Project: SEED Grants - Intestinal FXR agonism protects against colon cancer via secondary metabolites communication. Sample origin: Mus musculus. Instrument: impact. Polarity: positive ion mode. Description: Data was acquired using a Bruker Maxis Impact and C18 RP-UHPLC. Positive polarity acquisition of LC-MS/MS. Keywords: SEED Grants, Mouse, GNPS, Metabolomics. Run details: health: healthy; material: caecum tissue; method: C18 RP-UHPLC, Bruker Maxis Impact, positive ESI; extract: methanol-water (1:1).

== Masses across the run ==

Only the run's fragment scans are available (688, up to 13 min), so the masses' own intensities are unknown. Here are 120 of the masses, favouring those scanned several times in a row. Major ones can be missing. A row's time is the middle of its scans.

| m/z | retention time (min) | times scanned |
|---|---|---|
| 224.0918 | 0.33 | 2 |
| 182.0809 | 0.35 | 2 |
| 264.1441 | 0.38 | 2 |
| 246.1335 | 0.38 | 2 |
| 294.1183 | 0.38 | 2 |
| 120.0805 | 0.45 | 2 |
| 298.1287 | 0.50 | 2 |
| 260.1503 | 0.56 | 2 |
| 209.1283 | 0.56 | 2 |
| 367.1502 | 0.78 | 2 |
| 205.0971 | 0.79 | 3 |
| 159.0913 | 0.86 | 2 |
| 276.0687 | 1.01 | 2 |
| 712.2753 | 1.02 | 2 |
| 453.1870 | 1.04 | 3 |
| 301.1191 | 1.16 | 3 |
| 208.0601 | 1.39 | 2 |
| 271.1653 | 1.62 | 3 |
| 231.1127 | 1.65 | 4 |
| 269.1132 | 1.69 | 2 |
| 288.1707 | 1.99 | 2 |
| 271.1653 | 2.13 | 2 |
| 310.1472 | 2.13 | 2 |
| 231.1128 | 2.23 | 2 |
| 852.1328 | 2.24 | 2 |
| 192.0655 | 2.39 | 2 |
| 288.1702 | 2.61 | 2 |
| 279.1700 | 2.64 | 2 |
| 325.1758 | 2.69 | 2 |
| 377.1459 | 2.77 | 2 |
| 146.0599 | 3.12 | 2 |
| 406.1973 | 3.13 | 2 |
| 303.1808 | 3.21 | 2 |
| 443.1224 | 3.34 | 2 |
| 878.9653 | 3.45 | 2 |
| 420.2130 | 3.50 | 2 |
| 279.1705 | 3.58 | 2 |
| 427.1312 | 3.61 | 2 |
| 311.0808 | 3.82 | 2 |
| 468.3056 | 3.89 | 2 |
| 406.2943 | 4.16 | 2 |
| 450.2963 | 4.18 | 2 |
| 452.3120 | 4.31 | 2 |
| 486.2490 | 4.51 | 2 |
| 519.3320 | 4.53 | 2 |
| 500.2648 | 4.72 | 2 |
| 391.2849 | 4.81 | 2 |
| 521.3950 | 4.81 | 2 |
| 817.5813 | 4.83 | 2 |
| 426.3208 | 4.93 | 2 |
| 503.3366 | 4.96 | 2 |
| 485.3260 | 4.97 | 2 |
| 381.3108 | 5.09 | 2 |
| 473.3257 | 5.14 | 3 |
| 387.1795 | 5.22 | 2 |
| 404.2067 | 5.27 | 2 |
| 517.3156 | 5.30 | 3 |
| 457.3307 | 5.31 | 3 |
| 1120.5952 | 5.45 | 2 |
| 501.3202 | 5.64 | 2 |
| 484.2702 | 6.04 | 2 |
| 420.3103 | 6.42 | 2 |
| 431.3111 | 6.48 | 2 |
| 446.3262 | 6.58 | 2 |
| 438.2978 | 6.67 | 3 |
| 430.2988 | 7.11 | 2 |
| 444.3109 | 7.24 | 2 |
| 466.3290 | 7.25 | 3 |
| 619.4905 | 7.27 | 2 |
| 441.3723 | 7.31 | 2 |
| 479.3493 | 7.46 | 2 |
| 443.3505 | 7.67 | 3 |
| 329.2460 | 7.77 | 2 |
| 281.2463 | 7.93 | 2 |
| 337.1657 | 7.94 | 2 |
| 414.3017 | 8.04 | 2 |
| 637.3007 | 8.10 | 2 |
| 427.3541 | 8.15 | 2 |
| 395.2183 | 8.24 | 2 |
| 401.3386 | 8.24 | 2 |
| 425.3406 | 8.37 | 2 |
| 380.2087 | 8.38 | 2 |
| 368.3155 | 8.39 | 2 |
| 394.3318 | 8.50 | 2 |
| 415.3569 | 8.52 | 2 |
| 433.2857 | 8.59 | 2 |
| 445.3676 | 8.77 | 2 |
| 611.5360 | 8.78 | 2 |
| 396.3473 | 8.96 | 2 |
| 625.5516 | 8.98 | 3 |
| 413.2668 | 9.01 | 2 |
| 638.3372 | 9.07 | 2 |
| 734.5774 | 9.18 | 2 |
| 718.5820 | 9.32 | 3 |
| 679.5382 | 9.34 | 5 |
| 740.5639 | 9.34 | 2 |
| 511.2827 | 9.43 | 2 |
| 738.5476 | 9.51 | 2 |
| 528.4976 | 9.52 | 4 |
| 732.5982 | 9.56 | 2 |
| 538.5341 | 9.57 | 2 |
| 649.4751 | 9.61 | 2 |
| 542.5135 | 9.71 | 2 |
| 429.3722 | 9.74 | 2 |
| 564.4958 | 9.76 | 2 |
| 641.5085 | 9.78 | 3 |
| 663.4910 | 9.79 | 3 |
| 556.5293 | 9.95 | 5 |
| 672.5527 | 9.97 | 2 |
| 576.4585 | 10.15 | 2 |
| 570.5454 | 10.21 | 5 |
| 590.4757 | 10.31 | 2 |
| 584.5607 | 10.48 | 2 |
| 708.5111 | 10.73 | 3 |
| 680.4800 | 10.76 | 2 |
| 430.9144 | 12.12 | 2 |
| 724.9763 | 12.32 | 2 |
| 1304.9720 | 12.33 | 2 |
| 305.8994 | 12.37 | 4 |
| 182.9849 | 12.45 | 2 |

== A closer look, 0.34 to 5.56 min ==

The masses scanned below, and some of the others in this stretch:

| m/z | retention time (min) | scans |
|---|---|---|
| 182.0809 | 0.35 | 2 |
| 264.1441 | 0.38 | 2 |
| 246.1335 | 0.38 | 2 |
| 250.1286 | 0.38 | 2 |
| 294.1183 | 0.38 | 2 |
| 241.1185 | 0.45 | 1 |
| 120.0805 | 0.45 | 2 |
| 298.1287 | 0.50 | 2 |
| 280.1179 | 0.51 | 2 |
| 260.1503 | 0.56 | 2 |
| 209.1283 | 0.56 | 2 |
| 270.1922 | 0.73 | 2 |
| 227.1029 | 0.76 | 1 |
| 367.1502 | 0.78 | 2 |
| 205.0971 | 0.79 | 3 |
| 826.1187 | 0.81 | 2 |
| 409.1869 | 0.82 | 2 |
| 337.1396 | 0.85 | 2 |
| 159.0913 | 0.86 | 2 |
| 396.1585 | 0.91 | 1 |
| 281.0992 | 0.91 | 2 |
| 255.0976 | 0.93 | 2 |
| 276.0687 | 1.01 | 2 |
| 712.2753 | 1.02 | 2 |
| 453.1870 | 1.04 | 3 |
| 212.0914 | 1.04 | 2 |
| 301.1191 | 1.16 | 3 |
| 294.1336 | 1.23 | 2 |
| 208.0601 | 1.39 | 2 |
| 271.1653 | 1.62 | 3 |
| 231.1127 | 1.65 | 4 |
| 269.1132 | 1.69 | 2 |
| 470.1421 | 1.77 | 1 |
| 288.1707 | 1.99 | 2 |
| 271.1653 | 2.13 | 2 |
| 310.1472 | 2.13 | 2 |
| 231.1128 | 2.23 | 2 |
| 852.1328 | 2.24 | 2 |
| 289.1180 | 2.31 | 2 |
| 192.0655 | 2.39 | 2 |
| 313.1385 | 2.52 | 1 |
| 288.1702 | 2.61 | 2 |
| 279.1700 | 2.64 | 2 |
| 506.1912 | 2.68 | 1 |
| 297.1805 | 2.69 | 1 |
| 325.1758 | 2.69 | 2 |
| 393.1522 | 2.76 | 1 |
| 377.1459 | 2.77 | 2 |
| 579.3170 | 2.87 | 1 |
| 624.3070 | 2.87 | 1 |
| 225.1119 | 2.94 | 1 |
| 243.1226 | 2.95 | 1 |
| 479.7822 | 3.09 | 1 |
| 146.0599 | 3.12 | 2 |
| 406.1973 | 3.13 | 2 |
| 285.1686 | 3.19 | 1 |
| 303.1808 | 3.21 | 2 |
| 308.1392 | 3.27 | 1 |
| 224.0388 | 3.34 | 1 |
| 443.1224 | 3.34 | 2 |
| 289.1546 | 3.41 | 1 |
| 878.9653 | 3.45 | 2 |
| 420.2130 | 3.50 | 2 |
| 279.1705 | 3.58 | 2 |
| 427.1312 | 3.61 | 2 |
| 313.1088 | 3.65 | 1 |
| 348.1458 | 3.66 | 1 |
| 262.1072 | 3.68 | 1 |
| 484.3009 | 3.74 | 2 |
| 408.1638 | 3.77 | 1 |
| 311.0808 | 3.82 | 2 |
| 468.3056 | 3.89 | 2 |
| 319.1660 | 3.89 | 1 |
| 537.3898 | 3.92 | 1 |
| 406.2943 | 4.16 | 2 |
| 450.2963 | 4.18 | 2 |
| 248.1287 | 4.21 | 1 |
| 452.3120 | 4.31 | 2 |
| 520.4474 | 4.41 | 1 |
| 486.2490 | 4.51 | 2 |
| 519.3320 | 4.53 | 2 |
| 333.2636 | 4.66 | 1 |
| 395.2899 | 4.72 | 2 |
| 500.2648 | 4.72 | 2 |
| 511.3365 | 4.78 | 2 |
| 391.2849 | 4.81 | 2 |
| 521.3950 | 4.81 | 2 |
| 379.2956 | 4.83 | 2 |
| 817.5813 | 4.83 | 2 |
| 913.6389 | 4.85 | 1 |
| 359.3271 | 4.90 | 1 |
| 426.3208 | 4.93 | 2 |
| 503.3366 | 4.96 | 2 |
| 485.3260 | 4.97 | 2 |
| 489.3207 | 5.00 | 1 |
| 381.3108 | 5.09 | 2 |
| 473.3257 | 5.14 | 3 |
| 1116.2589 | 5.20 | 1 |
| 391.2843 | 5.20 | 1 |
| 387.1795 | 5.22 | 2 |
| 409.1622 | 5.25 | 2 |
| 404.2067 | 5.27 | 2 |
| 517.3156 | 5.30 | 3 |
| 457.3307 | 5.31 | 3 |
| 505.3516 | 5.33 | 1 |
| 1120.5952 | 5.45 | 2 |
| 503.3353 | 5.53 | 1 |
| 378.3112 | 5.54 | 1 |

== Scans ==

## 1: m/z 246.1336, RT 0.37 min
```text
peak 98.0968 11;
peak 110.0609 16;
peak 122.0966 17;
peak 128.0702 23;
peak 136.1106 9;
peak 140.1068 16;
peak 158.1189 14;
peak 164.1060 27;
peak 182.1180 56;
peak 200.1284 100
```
[M+H]+ of C11H19NO5; a weak lead is CC(C)CC(C(=O)O)N1CC(O)CC1C(=O)O or something close to it. Likely class: Carboxylic acids and derivatives.
Peak assignments:
  200.1284 C10H18NO3+ (CH2O2 lost)
  182.1180 C10H16NO2+ (CH2O2 + H2O lost)
  164.1060 C10H14NO+
  140.1068 C8H14NO+ (C3H6O4 lost)
  128.0702 C6H10NO2+ (C5H10O3 lost)
  122.0966 C8H12N+ (C3H8O5 lost)
  98.0968 C6H12N+ (C5H8O5 lost)
Candidates for C11H19NO5 [M+H]+, with the chance of each:
  0.42 CC(C)CC(C(=O)O)N1CC(O)CC1C(=O)O
  0.03 CC(=O)C(CCC(=O)O)NC(C(=O)O)C(C)C (in silico)
  0.55 not listed

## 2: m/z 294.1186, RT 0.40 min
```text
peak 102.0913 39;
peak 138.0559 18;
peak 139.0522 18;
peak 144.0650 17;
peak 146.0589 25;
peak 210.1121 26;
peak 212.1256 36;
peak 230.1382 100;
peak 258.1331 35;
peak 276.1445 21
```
Ion formula C11H20NO8+; adduct and structure open. This scan alone may not settle the call.

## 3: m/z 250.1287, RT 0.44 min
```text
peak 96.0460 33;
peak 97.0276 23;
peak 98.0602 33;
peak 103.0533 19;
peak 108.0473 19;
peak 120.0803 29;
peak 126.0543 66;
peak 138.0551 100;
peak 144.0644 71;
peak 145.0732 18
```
Tentative composition C10H20NO6+.
Peak assignments:
  144.0644 C6H10NO3+ (C4H10O3 lost)
  138.0551 C7H8NO2+
  126.0543 C6H8NO2+
  120.0803 C8H10N+
  103.0533 C8H7+
  98.0602 C5H8NO+ (C5H12O5 lost)
  97.0276 C5H5O2+
Candidates for C10H19NO6 [M+H]+, with the chance of each:
  0.16 COC1OC(CO)C(O)C(OC)C1NC(C)=O
  0.08 CCOC1OC(CO)C(O)C(O)C1NC(C)=O
  0.04 CCCC(=O)NC1C(O)OC(CO)C(O)C1O
  0.72 not listed

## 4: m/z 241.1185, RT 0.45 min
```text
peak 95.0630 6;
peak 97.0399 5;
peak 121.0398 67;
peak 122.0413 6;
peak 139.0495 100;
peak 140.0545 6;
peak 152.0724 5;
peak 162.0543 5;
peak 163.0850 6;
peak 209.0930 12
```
Ion C11H17N2O4+, likely [M+H]+ of C11H16N2O4; structure open.
Peak assignments:
  162.0543 C9H8NO2+
  139.0495 C6H7N2O2+ (C5H10O2 lost)
  121.0398 C6H5N2O+ (C5H12O3 lost)
  97.0399 C4H5N2O+ (C7H12O3 lost)

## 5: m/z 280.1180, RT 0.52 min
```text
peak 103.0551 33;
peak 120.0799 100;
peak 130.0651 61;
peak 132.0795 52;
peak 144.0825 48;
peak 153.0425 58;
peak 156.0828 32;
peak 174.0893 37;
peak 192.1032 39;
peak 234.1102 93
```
Ion formula C14H18NO5+; adduct and structure open. This scan alone may not settle the call.

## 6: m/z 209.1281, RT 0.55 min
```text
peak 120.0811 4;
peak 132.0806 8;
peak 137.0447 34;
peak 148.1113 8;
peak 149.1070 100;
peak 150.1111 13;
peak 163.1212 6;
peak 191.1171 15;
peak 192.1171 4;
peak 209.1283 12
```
Tentative composition C11H17N2O2+.
Peak assignments:
  209.1283 C11H17N2O2+ (precursor)
  191.1171 C11H15N2O+ (H2O lost)
  149.1070 C9H13N2+ (C2H4O2 lost)
  148.1113 C10H14N+ (CH3NO2 lost)
  132.0806 C9H10N+ (C2H7NO2 lost)
  120.0811 C8H10N+ (C3H7NO2 lost)

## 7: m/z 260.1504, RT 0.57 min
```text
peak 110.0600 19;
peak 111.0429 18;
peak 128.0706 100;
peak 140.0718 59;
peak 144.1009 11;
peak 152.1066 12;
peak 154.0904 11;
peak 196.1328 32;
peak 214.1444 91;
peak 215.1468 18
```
Tentative composition C12H22NO5+. This scan alone may not settle the call.
Peak assignments:
  214.1444 C11H20NO3+ (CH2O2 lost)
  196.1328 C11H18NO2+ (CH2O2 + H2O lost)
  152.1066 C9H14NO+ (C3H8O4 lost)
  144.1009 C7H14NO2+ (C5H8O3 lost)
  128.0706 C6H10NO2+ (C6H12O3 lost)
  111.0429 C6H7O2+ (C6H15NO3 lost)
  110.0600 C6H8NO+ (C6H14O4 lost)

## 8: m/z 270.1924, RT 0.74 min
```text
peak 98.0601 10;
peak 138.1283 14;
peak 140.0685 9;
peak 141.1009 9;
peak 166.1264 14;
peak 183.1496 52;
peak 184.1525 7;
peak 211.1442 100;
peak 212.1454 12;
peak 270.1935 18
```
[M+H]+ of C12H23N5O2; a weak lead is cyclo(L-Leu-Arg), CC(C)CC1NC(=O)C(CCCNC(=N)N)NC1=O or something close to it. Likely class: Carboxylic acids and derivatives.
Peak assignments:
  270.1935 C12H24N5O2+ (precursor)
  211.1442 C11H19N2O2+ (CH5N3 lost)
  183.1496 C10H19N2O+ (C2H5N3O lost)
  138.1283 C9H16N+ (C3H8N4O2 lost)
  98.0601 C5H8NO+ (C7H16N4O lost)
Candidates for C12H23N5O2 [M+H]+, with the chance of each:
  0.43 cyclo(L-Leu-Arg), CC(C)CC1NC(=O)C(CCCNC(=N)N)NC1=O
  0.06 CCC(C)C1NC(=O)C(CCCNC(=N)N)NC1=O (in silico)
  0.51 not listed

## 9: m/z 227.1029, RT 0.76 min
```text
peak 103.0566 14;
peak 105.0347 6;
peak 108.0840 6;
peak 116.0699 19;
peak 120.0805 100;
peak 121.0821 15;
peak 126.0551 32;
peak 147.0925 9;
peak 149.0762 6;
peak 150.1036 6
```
Tentative composition C10H15N2O4+. Likely class: Carboxylic acids and derivatives.
Peak assignments:
  126.0551 C6H8NO2+ (C4H7NO2 lost)
  120.0805 C8H10N+ (C2H5NO4 lost)
  116.0699 C5H10NO2+ (C5H5NO2 lost)
Candidates for C10H14N2O4 [M+H]+, with the chance of each:
  0.10 Porphobilinogen, NCc1[nH]cc(CCC(=O)O)c1CC(=O)O
  0.90 not listed

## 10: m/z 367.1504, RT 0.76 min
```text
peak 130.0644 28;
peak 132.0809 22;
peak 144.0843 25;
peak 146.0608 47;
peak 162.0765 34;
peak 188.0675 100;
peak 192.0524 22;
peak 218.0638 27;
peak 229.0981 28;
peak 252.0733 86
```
[M+H]+ of C17H22N2O7; a weak lead is 1-beta-D-Glucopyranosyl-L-tryptophan, NC(Cc1cn(C2OC(CO)C(O)C(O)C2O)c2ccccc12)C(=O)O or something close to it. This scan alone may not settle the call.
Peak assignments:
  252.0733 C11H12N2O5+•
  192.0524 C9H8N2O3+•
  162.0765 C6H12NO4+
  146.0608 C9H8NO+
  132.0809 C9H10N+
  130.0644 C9H8N+
Candidates for C17H22N2O7 [M+H]+, with the chance of each:
  0.42 1-beta-D-Glucopyranosyl-L-tryptophan, NC(Cc1cn(C2OC(CO)C(O)C(O)C2O)c2ccccc12)C(=O)O
  0.58 not listed

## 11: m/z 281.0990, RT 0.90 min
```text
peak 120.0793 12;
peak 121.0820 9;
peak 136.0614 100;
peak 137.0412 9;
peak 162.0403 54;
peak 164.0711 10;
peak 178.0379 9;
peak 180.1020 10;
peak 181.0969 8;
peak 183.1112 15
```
Tentative composition C10H13N6O4+.
Peak assignments:
  183.1112 C7H13N5O+•
  162.0403 C6H4N5O+ (C4H9NO3 lost)
  136.0614 C5H6N5+ (C5H7NO4 lost)

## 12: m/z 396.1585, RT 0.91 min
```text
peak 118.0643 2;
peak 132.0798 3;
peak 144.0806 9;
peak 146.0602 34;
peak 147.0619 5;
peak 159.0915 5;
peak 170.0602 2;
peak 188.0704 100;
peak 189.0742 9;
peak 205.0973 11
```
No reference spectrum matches. Tentative formulas, best first: C18H26N3O5S+, score 0.42. Low-mass fragments fit 144.0806 C10H10N+.

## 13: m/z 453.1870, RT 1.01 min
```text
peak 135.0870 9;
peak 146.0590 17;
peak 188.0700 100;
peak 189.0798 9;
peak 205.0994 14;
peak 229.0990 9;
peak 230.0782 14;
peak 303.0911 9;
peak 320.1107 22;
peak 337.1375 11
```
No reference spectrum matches. No confident formula.

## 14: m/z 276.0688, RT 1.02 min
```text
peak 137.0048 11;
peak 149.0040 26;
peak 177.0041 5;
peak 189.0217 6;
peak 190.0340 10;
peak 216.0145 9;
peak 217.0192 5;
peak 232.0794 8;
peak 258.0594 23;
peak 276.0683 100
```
Ion formula C14H14NO3S+; adduct and structure open. This scan alone may not settle the call.

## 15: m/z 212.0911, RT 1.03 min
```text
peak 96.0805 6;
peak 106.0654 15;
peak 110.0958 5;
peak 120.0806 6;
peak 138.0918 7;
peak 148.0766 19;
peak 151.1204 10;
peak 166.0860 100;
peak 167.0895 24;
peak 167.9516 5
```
Ion C10H14NO4+, likely [M+H]+ of C10H13NO4; structure open. This scan alone may not settle the call.
Peak assignments:
  166.0860 C9H12NO2+ (CH2O2 lost)
  138.0918 C8H12NO+ (C2H2O3 lost)
  120.0806 C8H10N+ (C2H4O4 lost)
  110.0958 C7H12N+ (C3H2O4 lost)
  106.0654 C7H8N+ (C3H6O4 lost)
  96.0805 C6H10N+ (C4H4O4 lost)

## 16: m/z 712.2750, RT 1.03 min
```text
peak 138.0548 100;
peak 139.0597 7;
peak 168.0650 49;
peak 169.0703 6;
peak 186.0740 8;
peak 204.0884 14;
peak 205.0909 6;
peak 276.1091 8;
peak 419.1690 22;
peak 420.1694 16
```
Tentative composition C28H46N3O18+.
Peak assignments:
  420.1694 C14H30NO13+
  204.0884 C11H12N2O2+•
  168.0650 C8H10NO3+
  138.0548 C7H8NO2+

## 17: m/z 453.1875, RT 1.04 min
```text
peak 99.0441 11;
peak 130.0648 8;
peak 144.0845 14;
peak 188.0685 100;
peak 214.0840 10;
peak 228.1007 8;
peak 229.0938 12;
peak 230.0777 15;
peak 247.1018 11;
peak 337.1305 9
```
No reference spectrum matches. No confident formula. Low-mass fragments fit 130.0648 C9H8N+, 99.0441 C5H7O2+.

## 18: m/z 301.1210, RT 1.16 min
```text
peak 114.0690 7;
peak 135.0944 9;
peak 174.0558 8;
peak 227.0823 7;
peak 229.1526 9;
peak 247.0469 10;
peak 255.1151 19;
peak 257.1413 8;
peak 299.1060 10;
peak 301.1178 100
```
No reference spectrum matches. No confident formula. Precursor loses CH2O2 to 255.1151.

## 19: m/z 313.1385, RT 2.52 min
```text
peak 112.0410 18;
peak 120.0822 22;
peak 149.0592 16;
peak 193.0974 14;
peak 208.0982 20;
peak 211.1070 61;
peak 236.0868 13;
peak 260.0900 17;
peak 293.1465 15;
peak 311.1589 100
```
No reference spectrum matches. No confident formula.

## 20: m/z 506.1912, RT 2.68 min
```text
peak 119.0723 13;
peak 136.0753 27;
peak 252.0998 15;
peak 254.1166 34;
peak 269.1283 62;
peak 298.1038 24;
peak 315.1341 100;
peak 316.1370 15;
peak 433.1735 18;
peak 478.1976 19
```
Ion C27H28N3O7+, likely [M+H]+ of C27H27N3O7; structure open. Likely class: Carboxylic acids and derivatives.
Peak assignments:
  478.1976 C26H28N3O6+ (CO lost)
  433.1735 C25H25N2O5+ (C2H3NO2 lost)
  315.1341 C17H19N2O4+ (C10H9NO3 lost)
  298.1038 C12H16N3O6+
  269.1283 C16H17N2O2+
  254.1166 C16H16NO2+
  252.0998 C13H16O5+•
  136.0753 C8H10NO+
  119.0723 C8H9N+•
Candidates for C27H27N3O7 [M+H]+, with the chance of each:
  0.14 NC1Cc2ccc(O)c(c2)Oc2ccc(cc2)CC(C(=O)O)NC(=O)C(Cc2ccc(O)cc2)NC1=O (in silico)
  0.03 NC1Cc2ccc(cc2)Oc2cc(ccc2O)CC(C(=O)O)N=C(O)C(Cc2ccc(O)cc2)N=C1O (in silico)
  0.83 not listed

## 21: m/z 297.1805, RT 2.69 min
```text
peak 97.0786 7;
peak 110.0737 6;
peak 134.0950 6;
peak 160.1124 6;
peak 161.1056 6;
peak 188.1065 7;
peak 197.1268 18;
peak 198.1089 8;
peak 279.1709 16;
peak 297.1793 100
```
Tentative composition C15H25N2O4+. Another ion of the same compound would help confirm this.

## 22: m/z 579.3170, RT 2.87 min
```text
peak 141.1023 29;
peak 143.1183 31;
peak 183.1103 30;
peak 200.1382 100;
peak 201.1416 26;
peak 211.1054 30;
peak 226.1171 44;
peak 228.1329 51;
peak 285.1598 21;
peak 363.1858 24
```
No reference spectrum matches. No confident formula. Low-mass fragments fit 143.1183 C7H15N2O+, 141.1023 C7H13N2O+.

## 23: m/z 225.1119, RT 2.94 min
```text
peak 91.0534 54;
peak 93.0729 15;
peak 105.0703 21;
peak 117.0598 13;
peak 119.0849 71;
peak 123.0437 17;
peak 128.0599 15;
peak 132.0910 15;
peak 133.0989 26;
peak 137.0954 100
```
Ion C12H17O4+, likely [M+H]+ of C12H16O4; structure open.
Peak assignments:
  137.0954 C9H13O+ (C3H4O3 lost)
  123.0437 C7H7O2+ (C5H10O2 lost)
  119.0849 C9H11+ (C3H6O4 lost)
  105.0703 C8H9+ (C4H8O4 lost)
  91.0534 C7H7+ (C5H10O4 lost)

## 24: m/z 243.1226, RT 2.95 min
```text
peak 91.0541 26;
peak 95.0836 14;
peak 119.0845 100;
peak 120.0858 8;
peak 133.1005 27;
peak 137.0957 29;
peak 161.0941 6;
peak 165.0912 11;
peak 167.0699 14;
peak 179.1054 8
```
Ion formula C12H19O5+; adduct and structure open. Another ion of the same compound would help confirm this.
Peak assignments:
  179.1054 C11H15O2+ (CH2O2 + H2O lost)
  167.0699 C9H11O3+ (C3H8O2 lost)
  165.0912 C10H13O2+ (C2H6O3 lost)
  137.0957 C9H13O+ (C3H6O4 lost)
  133.1005 C10H13+ (C2H6O5 lost)
  119.0845 C9H11+ (C3H8O5 lost)
  91.0541 C7H7+ (C5H12O5 lost)

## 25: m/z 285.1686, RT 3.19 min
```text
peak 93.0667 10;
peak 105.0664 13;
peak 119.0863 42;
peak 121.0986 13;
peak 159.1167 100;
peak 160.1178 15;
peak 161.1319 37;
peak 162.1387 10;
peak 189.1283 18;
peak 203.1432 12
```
Tentative composition C15H25O5+. Another ion of the same compound would help confirm this.
Peak assignments:
  203.1432 C14H19O+
  161.1319 C12H17+ (C3H8O5 lost)
  159.1167 C12H15+
  119.0863 C9H11+ (C6H14O5 lost)

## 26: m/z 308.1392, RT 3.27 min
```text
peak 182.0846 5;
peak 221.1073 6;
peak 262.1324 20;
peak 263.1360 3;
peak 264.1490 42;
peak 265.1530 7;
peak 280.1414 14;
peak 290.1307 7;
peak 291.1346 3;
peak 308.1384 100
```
Ion C18H18N3O2+, likely [M+H]+ of C18H17N3O2; structure open. This scan alone may not settle the call.
Peak assignments:
  308.1384 C18H18N3O2+ (precursor)
  264.1490 C17H18N3+ (CO2 lost)
  262.1324 C17H16N3+ (CH2O2 lost)
  221.1073 C15H13N2+ (C3H5NO2 lost)

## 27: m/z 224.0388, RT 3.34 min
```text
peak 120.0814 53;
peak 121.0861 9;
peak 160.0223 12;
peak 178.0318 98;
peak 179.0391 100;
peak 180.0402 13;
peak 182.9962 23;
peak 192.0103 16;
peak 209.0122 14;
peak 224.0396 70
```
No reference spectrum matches. No confident formula. Precursor loses CH2O2 + H2O to 160.0223.

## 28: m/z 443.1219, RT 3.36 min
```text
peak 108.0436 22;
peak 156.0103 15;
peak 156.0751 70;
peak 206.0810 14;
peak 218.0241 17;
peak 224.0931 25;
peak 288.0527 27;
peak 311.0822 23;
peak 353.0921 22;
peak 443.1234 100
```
Ion C17H23N4O8S+, likely [M+H]+ of C17H22N4O8S; structure open. Likely class: Benzene and substituted derivatives. This scan alone may not settle the call.
Peak assignments:
  443.1234 C17H23N4O8S+ (precursor)
  311.0822 C14H17NO5S+•
  288.0527 C11H14NO6S+ (C6H9N3O2 lost)
  206.0810 C11H12NO3+
  156.0103 C6H6NO2S+
  108.0436 C6H6NO+
Candidates for C17H22N4O8S [M+H]+, with the chance of each:
  0.16 COc1cc(NS(=O)(=O)c2ccc(NC3OCC(O)C(O)C3O)cc2)nc(OC)n1 (in silico)
  0.84 not listed

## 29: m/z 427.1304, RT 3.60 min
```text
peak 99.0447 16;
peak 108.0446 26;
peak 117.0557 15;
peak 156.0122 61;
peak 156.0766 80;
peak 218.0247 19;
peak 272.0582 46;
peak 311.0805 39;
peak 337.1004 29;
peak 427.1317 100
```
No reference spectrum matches. No confident formula. Low-mass fragments fit 156.0766 C6H10N3O2+, 108.0446 C6H6NO+.

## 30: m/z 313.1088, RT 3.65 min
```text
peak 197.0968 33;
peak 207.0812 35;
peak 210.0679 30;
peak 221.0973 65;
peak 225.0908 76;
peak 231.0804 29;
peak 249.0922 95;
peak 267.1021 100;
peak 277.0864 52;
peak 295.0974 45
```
Ion C18H17O5+, likely [M+H]+ of C18H16O5; structure open.

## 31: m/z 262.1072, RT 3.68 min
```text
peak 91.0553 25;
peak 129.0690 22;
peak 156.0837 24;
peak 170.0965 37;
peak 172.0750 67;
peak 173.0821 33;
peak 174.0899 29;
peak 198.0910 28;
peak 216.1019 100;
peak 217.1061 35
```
Ion formula C14H16NO4+; adduct and structure open.
Peak assignments:
  216.1019 C13H14NO2+ (CH2O2 lost)
  198.0910 C13H12NO+ (CH2O2 + H2O lost)
  172.0750 C11H10NO+ (C3H6O3 lost)
  170.0965 C12H12N+ (C2H4O4 lost)
  129.0690 C10H9+ (C4H7NO4 lost)

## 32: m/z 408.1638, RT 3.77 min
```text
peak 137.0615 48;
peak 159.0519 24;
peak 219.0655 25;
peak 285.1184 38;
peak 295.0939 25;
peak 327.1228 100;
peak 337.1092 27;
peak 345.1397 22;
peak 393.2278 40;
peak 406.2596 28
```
Tentative composition C20H26NO8+. This scan alone may not settle the call.

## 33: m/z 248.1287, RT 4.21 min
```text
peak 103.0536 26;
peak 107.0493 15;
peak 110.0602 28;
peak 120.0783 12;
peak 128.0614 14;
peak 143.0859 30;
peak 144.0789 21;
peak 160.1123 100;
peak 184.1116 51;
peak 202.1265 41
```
Ion C14H18NO3+, likely [M+H]+ of C14H17NO3; structure open. Likely class: Carboxylic acids and derivatives.
Peak assignments:
  184.1116 C13H14N+ (CH2O2 + H2O lost)
  160.1123 C11H14N+ (C3H4O3 lost)
  143.0859 C11H11+ (C3H7NO3 lost)
  128.0614 C10H8+•
  110.0602 C6H8NO+ (C8H10O2 lost)
  107.0493 C7H7O+ (C7H11NO2 lost)
  103.0536 C8H7+ (C6H11NO3 lost)
Candidates for C14H17NO3 [M+H]+, with the chance of each:
  0.44 2-(4-oxopent-2-en-2-ylamino)-3-phenylpropanoic acid, CC(=O)C=C(C)NC(Cc1ccccc1)C(=O)O
  0.56 not listed

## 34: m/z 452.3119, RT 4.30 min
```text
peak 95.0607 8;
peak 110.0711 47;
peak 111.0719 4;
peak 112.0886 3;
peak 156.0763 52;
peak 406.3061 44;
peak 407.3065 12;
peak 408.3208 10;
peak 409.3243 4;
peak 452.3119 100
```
Ion C24H42N3O5+, likely [M+H]+ of C24H41N3O5; structure open. Likely class: Carboxylic acids and derivatives.
Peak assignments:
  452.3119 C24H42N3O5+ (precursor)
  408.3208 C23H42N3O3+ (CO2 lost)
  406.3061 C23H40N3O3+ (CH2O2 lost)
  156.0763 C6H10N3O2+
  110.0711 C5H8N3+
  95.0607 C5H7N2+
Candidates for C24H41N3O5 [M+H]+, with the chance of each:
  0.12 O=C(O)CCCCCCCCCCCCCCCCC(=O)NC(Cc1cnc[nH]1)C(=O)O (in silico)
  0.04 O=C(CCCCCCCC1OC1CCCCCCCCO)NC(Cc1cnc[nH]1)C(=O)O (in silico)
  0.84 not listed

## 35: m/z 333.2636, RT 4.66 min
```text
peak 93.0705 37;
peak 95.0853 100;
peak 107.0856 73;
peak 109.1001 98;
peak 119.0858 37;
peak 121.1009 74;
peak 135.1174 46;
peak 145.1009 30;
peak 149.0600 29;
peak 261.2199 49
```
Ion C18H37O5+, likely [M+H]+ of C18H36O5; structure open. Likely class: Fatty Acyls.
Peak assignments:
  261.2199 C18H29O+
  145.1009 C11H13+
  135.1174 C10H15+
  121.1009 C9H13+
  119.0858 C9H11+
  109.1001 C8H13+
  107.0856 C8H11+
  95.0853 C7H11+
  93.0705 C7H9+

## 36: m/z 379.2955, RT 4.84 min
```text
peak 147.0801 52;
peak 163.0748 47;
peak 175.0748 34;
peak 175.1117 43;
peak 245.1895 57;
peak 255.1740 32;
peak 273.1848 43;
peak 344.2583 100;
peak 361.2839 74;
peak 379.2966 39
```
Tentative composition C22H39N2O3+.
Peak assignments:
  379.2966 C22H39N2O3+ (precursor)
  361.2839 C22H37N2O2+ (H2O lost)
  344.2583 C22H34NO2+ (H2O + NH3 lost)
  245.1895 C17H25O+ (C5H14N2O2 lost)
  175.1117 C12H15O+
  175.0748 C11H11O2+
  163.0748 C10H11O2+
  147.0801 C10H11O+

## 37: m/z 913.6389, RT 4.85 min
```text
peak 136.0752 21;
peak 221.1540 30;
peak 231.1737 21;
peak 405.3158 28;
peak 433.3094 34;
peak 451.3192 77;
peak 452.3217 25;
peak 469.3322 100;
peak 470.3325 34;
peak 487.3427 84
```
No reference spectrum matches. No confident formula. Low-mass fragments fit 136.0752 C8H10NO+. Possible markers: 136.0752 (tyrosine immonium).

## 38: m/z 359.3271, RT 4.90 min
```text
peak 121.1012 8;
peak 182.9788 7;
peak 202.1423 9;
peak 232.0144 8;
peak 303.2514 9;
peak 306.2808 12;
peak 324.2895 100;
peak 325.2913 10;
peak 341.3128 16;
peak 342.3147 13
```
Tentative composition C20H43N2O3+. This scan alone may not settle the call.
Peak assignments:
  324.2895 C20H38NO2+ (H2O + NH3 lost)
  121.1012 C9H13+

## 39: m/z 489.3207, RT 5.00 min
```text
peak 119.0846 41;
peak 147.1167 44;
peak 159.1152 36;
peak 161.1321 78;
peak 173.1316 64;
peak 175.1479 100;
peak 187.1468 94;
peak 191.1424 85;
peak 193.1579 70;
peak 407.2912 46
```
Ion C29H45O6+, likely [M+H]+ of C29H44O6; structure open.
Peak assignments:
  193.1579 C13H21O+
  191.1424 C13H19O+
  175.1479 C13H19+
  173.1316 C13H17+
  161.1321 C12H17+
  147.1167 C11H15+
  119.0846 C9H11+
Candidates for C29H44O6 [M+H]+, with the chance of each:
  0.16 CC1(C)CCC2(C(=O)O)CCC3=C(CCC4C3(C)CCC3C4(C)CC(O)C(O)C3(C)C(=O)O)C2C1
  0.84 not listed

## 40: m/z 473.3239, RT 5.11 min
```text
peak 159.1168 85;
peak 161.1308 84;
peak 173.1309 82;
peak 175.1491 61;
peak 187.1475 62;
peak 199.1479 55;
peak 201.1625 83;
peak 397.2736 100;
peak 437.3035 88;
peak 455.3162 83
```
Ion formula C29H45O5+; adduct and structure open.
Peak assignments:
  455.3162 C29H43O4+ (H2O lost)
  437.3035 C29H41O3+ (2 H2O lost)
  397.2736 C26H37O3+ (C3H8O2 lost)
  201.1625 C15H21+
  199.1479 C15H19+
  187.1475 C14H19+
  159.1168 C12H15+

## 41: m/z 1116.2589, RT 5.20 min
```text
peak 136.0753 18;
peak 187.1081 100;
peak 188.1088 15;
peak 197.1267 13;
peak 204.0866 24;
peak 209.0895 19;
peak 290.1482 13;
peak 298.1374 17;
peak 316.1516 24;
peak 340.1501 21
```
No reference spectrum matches. No confident formula. Low-mass fragments fit 136.0753 C8H10NO+. Possible markers: 136.0753 (tyrosine immonium).

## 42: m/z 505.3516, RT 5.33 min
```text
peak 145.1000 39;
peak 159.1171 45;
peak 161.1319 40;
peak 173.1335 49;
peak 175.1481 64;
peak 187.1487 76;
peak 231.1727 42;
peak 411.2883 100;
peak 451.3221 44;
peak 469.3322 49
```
Ion C30H49O6+, likely [M+H]+ of C30H48O6; structure open. Likely class: Prenol lipids.
Peak assignments:
  469.3322 C30H45O4+ (2 H2O lost)
  411.2883 C27H39O3+
  187.1487 C14H19+
  175.1481 C13H19+
  161.1319 C12H17+
  159.1171 C12H15+
  145.1000 C11H13+
Candidates for C30H48O6 [M+H]+, with the chance of each:
  0.11 Myrianthic acid, CC1CCC2(C(=O)O)CCC3(C)C(=CCC4C5(C)CC(O)C(O)C(C)(CO)C5CCC43C)C2C1(C)O
  0.03 1,2,3,19-Tetrahydroxyurs-12-en-28-oic acid, CC1CCC2(C(=O)O)CCC3(C)C(=CCC4C5(C)C(O)C(O)C(O)C(C)(C)C5CCC43C)C2C1(C)O
  0.86 not listed

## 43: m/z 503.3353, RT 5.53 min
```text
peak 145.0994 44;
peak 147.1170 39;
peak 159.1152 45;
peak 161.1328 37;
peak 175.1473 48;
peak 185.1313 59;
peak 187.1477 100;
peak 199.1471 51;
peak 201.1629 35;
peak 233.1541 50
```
Ion C30H47O6+, likely [M+H]+ of C30H46O6; structure open.
Peak assignments:
  233.1541 C15H21O2+
  201.1629 C15H21+
  199.1471 C15H19+
  187.1477 C14H19+
  185.1313 C14H17+
  175.1473 C13H19+
  161.1328 C12H17+
  147.1170 C11H15+

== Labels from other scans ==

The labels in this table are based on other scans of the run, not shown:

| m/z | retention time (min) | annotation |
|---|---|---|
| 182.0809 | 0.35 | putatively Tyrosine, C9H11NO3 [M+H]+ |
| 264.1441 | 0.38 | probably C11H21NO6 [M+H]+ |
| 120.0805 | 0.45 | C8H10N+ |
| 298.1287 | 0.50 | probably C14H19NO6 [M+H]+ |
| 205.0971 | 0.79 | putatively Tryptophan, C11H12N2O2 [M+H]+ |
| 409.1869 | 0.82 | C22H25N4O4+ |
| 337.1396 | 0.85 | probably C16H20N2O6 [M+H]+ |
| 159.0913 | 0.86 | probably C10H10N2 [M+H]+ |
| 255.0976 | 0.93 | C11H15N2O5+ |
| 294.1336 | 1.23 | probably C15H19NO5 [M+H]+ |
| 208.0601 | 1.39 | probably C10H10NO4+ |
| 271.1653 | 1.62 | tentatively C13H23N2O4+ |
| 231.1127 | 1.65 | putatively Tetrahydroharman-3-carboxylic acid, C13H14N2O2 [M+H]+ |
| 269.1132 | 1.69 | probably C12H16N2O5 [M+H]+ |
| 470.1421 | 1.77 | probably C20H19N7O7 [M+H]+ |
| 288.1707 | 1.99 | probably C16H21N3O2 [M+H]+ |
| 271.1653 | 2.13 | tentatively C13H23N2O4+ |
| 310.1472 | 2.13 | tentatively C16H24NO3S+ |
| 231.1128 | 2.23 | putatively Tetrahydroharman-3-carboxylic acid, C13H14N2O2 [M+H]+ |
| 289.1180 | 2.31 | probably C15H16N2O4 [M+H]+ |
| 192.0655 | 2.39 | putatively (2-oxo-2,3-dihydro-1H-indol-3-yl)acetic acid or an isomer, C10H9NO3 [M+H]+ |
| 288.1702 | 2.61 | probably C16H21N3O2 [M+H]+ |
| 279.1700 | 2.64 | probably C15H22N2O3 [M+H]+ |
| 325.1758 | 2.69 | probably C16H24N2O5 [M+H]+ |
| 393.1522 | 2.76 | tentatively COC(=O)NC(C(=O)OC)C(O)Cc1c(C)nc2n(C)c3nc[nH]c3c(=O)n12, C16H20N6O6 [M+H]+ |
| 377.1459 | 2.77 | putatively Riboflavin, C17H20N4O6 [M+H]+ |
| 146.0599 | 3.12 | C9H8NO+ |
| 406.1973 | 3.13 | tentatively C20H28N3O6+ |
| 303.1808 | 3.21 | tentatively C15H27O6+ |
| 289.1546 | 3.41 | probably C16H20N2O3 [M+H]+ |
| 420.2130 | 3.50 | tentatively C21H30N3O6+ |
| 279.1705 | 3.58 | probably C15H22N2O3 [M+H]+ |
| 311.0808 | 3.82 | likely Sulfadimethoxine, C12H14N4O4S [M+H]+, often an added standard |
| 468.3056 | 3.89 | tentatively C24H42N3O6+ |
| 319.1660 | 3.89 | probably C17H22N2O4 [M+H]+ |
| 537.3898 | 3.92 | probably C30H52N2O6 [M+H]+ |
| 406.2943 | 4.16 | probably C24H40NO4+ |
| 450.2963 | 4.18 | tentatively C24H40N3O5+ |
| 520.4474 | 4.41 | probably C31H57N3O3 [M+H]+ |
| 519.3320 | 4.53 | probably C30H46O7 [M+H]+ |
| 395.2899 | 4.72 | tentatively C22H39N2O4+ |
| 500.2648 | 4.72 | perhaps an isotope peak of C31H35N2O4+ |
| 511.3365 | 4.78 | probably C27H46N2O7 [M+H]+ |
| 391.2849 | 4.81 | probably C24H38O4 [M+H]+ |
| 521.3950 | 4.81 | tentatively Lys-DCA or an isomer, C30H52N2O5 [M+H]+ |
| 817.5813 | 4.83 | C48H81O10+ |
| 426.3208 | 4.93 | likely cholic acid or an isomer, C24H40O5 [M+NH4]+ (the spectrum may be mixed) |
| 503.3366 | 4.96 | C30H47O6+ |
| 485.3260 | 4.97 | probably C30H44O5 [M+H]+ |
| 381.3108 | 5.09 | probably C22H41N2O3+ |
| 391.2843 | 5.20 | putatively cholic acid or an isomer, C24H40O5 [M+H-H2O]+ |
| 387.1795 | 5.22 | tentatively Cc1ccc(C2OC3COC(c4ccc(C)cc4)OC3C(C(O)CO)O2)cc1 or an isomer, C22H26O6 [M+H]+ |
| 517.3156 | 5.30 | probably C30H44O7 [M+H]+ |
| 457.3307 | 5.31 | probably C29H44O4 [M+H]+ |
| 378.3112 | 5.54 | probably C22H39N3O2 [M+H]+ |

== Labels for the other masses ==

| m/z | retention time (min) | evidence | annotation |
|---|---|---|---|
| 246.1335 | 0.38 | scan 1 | tentatively CC(C)CC(C(=O)O)N1CC(O)CC1C(=O)O or an isomer, C11H19NO5 [M+H]+ |
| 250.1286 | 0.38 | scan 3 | tentatively C10H20NO6+ |
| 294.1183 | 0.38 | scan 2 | probably C11H20NO8+ |
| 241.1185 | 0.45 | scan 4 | probably C11H16N2O4 [M+H]+ |
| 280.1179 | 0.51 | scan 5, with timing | probably [M+H-H2O]+ of the molecule that gives 298.1287 (C14H19NO6) |
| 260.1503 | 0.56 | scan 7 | tentatively C12H22NO5+ |
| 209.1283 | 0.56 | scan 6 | tentatively C11H17N2O2+ |
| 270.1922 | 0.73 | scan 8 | tentatively cyclo(L-Leu-Arg) or an isomer, C12H23N5O2 [M+H]+ |
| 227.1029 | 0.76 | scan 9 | tentatively C10H15N2O4+ |
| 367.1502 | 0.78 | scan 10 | tentatively 1-beta-D-Glucopyranosyl-L-tryptophan or an isomer, C17H22N2O7 [M+H]+ |
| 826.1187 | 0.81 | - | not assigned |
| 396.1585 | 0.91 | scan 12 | not assigned |
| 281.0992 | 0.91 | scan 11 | tentatively C10H13N6O4+ |
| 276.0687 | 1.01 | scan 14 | probably C14H14NO3S+ |
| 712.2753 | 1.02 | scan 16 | tentatively C28H46N3O18+ |
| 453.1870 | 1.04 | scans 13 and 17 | not assigned |
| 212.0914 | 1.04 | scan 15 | probably C10H13NO4 [M+H]+ |
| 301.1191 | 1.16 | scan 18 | not assigned |
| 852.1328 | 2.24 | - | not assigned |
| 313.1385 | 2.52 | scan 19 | not assigned |
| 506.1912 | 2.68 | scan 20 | probably C27H27N3O7 [M+H]+ |
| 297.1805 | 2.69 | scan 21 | tentatively C15H25N2O4+ |
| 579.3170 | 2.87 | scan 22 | not assigned |
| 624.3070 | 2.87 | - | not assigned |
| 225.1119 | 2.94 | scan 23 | probably C12H16O4 [M+H]+ |
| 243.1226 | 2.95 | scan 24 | probably C12H19O5+ |
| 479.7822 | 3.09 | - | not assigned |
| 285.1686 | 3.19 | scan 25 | tentatively C15H25O5+ |
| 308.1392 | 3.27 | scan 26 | probably C18H17N3O2 [M+H]+ |
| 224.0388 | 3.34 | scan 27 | not assigned |
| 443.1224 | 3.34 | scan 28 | probably C17H22N4O8S [M+H]+ |
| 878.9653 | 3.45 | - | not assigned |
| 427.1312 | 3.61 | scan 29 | not assigned |
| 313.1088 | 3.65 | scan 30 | probably C18H16O5 [M+H]+ |
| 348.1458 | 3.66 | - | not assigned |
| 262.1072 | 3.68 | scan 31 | C14H16NO4+ |
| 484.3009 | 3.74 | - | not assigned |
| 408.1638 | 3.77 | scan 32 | tentatively C20H26NO8+ |
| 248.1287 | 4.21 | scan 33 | probably C14H17NO3 [M+H]+ |
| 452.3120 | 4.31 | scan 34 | probably C24H41N3O5 [M+H]+ |
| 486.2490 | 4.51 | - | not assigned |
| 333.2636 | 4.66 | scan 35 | probably C18H36O5 [M+H]+ |
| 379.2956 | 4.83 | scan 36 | tentatively C22H39N2O3+ |
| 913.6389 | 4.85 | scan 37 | not assigned |
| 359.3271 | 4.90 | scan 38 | tentatively C20H43N2O3+ |
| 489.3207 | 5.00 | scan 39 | probably C29H44O6 [M+H]+ |
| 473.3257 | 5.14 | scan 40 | C29H45O5+ |
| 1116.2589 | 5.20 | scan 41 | not assigned |
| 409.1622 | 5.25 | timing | probably [M+Na]+ of the molecule that gives 387.1795 (C22H26O6) |
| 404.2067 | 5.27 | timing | probably [M+NH4]+ of the molecule that gives 387.1795 (C22H26O6) |
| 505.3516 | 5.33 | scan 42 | probably C30H48O6 [M+H]+ |
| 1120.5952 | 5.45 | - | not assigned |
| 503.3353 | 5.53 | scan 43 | probably C30H46O6 [M+H]+ |

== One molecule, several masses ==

- At 0.50 min, 2 masses probably come from one molecule, C14H19NO6: 298.1287 [M+H]+ and 280.1179 [M+H-H2O]+.
- At 5.22 min, 3 masses probably come from one molecule, tentatively Cc1ccc(C2OC3COC(c4ccc(C)cc4)OC3C(C(O)CO)O2)cc1 or an isomer (C22H26O6): 387.1795 [M+H]+, 409.1622 [M+Na]+ and 404.2067 [M+NH4]+.